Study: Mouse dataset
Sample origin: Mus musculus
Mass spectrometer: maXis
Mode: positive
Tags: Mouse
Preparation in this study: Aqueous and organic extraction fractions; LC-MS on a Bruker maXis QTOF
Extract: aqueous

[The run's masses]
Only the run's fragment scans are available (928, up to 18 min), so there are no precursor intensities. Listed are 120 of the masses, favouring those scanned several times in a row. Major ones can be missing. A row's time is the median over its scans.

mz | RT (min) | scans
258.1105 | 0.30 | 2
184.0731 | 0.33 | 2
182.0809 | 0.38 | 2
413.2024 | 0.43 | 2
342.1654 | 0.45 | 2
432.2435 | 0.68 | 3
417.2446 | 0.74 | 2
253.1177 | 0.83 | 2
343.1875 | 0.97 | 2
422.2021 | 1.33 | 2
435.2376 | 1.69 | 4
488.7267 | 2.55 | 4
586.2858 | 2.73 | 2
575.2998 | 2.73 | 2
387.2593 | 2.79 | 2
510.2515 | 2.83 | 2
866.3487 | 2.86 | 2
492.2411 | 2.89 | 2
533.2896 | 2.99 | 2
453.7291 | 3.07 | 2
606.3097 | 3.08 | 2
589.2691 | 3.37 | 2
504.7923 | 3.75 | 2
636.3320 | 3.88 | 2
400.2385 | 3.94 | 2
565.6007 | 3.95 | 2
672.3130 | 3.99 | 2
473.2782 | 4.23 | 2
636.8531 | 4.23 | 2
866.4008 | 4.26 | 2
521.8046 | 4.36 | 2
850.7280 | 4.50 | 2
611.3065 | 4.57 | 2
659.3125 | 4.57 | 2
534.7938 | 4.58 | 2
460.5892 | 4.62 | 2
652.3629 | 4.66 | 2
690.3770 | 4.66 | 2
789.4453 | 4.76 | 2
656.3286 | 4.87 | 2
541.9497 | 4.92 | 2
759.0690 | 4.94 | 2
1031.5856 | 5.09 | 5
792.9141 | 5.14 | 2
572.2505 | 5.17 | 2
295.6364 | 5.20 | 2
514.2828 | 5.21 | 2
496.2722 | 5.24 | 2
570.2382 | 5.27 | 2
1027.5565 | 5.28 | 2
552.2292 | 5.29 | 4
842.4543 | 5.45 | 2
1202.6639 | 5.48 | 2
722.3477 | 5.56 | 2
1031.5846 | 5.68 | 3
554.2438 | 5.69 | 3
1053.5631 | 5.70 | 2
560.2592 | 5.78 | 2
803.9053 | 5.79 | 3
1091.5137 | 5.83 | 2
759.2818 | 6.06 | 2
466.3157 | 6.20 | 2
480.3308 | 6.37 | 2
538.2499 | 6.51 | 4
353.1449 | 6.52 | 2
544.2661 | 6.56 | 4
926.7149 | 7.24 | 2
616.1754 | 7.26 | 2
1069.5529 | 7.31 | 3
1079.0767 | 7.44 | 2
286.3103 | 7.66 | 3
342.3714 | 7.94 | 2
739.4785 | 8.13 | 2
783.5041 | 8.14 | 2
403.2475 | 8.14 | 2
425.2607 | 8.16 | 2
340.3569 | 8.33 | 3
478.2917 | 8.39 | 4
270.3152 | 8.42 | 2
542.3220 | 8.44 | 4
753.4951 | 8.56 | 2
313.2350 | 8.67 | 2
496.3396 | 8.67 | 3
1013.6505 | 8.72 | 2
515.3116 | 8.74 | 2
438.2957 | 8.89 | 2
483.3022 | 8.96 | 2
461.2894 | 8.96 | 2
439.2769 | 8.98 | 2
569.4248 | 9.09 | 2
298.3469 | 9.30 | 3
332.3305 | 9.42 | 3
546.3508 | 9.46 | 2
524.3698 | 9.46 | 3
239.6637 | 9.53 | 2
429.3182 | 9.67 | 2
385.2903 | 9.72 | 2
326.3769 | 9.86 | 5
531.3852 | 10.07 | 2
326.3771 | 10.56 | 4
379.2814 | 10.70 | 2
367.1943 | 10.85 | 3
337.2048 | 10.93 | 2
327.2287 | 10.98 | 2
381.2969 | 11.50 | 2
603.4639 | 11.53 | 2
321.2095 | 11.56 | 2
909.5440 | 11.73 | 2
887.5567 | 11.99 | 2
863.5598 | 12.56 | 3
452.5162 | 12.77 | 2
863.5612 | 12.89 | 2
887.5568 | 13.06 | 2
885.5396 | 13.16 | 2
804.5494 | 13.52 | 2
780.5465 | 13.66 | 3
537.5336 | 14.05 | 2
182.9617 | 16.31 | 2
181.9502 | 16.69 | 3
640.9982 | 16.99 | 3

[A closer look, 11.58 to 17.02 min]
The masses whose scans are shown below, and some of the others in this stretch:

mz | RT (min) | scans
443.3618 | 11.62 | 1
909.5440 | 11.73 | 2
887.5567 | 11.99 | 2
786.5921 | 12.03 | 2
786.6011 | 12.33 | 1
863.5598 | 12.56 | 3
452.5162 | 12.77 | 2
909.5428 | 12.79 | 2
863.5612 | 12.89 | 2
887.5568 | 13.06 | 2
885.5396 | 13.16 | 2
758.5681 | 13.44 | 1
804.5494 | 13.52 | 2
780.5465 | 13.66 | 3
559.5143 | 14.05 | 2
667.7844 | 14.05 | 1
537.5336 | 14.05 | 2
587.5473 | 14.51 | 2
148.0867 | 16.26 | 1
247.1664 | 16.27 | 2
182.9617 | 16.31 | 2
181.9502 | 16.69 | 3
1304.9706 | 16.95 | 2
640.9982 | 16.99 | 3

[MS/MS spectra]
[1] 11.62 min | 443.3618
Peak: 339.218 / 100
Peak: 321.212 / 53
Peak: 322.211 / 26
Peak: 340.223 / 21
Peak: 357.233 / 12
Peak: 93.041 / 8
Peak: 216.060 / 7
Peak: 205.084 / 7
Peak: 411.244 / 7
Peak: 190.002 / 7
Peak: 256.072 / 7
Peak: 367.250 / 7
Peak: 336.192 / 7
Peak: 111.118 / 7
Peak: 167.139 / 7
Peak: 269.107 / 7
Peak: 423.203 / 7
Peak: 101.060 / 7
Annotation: Fragments with one fitting formula: 101.060 C5H9O2+.

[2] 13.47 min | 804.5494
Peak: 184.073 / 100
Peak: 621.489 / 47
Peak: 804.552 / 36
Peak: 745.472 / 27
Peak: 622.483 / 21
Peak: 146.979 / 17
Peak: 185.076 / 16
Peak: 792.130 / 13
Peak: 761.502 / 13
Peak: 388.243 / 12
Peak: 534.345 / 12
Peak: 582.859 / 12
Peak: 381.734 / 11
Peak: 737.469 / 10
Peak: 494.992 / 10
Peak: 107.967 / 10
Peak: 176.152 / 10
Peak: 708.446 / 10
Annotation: C46H79NO8P+; most likely C46H78NO8P as [M+H]+. No structure assigned. Estimated probability 0.80. Class: Glycerophospholipids. A better scan would help confirm this.
Peak formulas, by exact mass: m/z 184.073 C5H15NO4P+; m/z 388.243 C16H39NO7P+; m/z 534.345 C31H51O5P+•; m/z 621.489 C44H63NO+•; m/z 708.446 C43H65O6P+•; m/z 804.552 C46H79NO8P+ (precursor)

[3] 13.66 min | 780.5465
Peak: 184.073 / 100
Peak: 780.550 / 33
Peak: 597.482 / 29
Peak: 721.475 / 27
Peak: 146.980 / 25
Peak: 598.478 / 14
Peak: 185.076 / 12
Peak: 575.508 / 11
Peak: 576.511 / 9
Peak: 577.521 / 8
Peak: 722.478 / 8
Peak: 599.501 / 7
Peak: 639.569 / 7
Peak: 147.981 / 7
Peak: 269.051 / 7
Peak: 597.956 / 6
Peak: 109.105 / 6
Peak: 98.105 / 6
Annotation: Ion formula probably C42H80NNaO8P+. Estimated probability 0.62. Class: Glycerophospholipids.
Peak formulas, by exact mass: m/z 146.980 C2H5NaO4P+; m/z 721.475 C39H71NaO8P+ (C3H9N lost); m/z 780.550 C42H80NNaO8P+ (precursor)

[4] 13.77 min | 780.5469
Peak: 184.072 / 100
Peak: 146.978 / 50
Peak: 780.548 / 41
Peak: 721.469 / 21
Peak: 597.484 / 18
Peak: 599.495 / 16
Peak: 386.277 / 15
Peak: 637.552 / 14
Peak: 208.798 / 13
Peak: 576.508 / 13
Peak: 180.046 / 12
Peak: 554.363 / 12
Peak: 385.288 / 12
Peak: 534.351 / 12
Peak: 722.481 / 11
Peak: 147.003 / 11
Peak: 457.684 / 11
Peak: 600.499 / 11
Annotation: Likely the lipid PC 36:5 (C44H78NO8P, [M+H]+). A better scan would help confirm this. Estimated probability 0.77.
Peak formulas, by exact mass: m/z 184.072 C5H15NO4P+; m/z 385.288 C29H37+; m/z 534.351 C27H53NO7P+; m/z 600.499 C38H66NO4+; m/z 637.552 C43H73O3+; m/z 780.548 C44H79NO8P+ (precursor)

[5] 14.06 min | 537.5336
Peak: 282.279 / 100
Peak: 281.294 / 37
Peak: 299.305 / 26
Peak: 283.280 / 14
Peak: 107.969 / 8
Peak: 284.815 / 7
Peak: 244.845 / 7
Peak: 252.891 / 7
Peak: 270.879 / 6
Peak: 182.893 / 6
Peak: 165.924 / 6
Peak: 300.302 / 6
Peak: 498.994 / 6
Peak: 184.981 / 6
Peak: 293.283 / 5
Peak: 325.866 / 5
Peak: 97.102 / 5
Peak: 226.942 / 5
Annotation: C34H69N2O2+; most likely C34H68N2O2 as [M+H]+. No structure assigned. Estimated probability 0.77.
Peak formulas, by exact mass: m/z 281.294 C18H37N2+; m/z 282.279 C18H36NO+; m/z 293.283 C20H37O+; m/z 299.305 C18H39N2O+
Ranked candidates for C34H68N2O2 [M+H]+: N-[2-(hexadecanoylamino)ethyl]hexadecanamide, CCCCCCCCCCCCCCCC(=O)NCCNC(=O)CCCCCCCCCCCCCCC, p=36%; 2-hexyl-N-[2-(2-hexyldecanoylamino)ethyl]decanamide, CCCCCCCCC(CCCCCC)C(=O)NCCNC(=O)C(CCCCCC)CCCCCCCC, p=7%; other, p=57%

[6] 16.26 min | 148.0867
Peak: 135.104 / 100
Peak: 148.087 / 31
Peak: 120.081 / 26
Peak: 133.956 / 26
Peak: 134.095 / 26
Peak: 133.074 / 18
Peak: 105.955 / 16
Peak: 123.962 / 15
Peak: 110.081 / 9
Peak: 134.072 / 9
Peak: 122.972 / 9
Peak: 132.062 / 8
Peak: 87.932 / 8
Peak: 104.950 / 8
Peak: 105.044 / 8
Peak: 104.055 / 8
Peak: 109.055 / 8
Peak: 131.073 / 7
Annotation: Fragments with one fitting formula: 120.081 C8H10N+, 105.044 C6H5N2+.

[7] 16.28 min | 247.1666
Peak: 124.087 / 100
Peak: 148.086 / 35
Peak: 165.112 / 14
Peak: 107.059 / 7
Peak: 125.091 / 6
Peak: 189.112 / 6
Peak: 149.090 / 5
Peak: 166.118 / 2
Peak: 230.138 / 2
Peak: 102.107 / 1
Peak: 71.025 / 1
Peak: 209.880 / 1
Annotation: Ion formula probably C12H19N6+. Estimated probability 0.74.
Peak formulas, by exact mass: m/z 107.059 C6H7N2+; m/z 124.087 C6H10N3+; m/z 148.086 C8H10N3+ (C4H9N3 lost); m/z 165.112 C8H13N4+ (C4H6N2 lost); m/z 189.112 C10H13N4+ (C2H6N2 lost)

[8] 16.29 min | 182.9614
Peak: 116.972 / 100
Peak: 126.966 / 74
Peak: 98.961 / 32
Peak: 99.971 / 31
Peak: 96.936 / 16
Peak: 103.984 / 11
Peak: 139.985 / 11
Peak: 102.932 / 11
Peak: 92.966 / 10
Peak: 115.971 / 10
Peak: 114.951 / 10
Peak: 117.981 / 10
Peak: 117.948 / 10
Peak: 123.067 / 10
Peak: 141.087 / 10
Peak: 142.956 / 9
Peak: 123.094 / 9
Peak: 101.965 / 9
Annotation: Likely inorganic or metal-containing ion. Estimated probability 0.80.

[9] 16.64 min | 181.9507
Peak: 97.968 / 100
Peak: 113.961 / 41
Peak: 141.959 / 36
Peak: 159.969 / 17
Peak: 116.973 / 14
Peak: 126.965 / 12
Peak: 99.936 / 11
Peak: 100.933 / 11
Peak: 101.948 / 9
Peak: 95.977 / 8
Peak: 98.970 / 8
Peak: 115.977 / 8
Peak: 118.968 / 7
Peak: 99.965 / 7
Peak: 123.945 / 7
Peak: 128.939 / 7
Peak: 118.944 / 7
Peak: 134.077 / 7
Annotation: Likely inorganic or metal-containing ion. Estimated probability 0.80.

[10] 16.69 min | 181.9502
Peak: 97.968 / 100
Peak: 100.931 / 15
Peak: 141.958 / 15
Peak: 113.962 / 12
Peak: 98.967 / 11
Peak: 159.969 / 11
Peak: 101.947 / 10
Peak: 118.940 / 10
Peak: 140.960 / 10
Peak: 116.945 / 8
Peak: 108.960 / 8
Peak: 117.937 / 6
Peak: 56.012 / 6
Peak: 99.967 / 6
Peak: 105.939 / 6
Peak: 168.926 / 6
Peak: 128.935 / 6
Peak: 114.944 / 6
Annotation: Likely inorganic or metal-containing ion. Estimated probability 0.65.

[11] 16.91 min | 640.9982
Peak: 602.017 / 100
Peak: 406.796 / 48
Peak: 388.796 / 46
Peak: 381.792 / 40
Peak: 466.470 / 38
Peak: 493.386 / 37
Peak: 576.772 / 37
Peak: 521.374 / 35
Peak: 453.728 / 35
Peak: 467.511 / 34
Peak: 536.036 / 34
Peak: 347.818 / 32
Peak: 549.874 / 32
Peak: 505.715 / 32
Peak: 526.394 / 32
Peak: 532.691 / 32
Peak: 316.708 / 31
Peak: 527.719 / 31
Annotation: Likely inorganic or metal-containing ion. Estimated probability 0.65.

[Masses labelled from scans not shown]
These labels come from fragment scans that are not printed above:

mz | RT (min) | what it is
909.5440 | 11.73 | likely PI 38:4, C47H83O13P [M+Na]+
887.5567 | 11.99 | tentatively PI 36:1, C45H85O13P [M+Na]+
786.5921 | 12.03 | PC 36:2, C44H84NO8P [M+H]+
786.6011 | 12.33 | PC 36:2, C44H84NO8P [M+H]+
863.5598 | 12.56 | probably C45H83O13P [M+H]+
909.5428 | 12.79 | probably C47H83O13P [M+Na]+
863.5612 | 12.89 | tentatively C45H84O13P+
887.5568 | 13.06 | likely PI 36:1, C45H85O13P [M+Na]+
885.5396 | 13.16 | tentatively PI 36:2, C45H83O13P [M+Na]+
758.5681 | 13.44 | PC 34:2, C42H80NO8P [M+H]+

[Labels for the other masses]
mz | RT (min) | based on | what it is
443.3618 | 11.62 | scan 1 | unknown
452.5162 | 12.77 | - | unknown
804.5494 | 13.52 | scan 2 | probably C46H78NO8P [M+H]+
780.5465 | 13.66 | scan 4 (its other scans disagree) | likely PC 36:5, C44H78NO8P [M+H]+
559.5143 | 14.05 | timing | probably [M+Na]+ of the molecule that gives 537.5336 (C34H68N2O2)
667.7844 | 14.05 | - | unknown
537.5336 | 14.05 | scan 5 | probably C34H68N2O2 [M+H]+
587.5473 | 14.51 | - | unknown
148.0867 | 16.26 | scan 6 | unknown
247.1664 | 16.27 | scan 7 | tentatively C12H19N6+
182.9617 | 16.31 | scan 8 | probably an inorganic or metal-containing ion
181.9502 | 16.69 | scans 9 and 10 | probably an inorganic or metal-containing ion
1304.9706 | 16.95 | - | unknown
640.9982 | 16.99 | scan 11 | probably an inorganic or metal-containing ion

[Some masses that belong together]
- At 14.05 min, 2 masses probably come from one molecule, C34H68N2O2: 537.5336 [M+H]+ and 559.5143 [M+Na]+.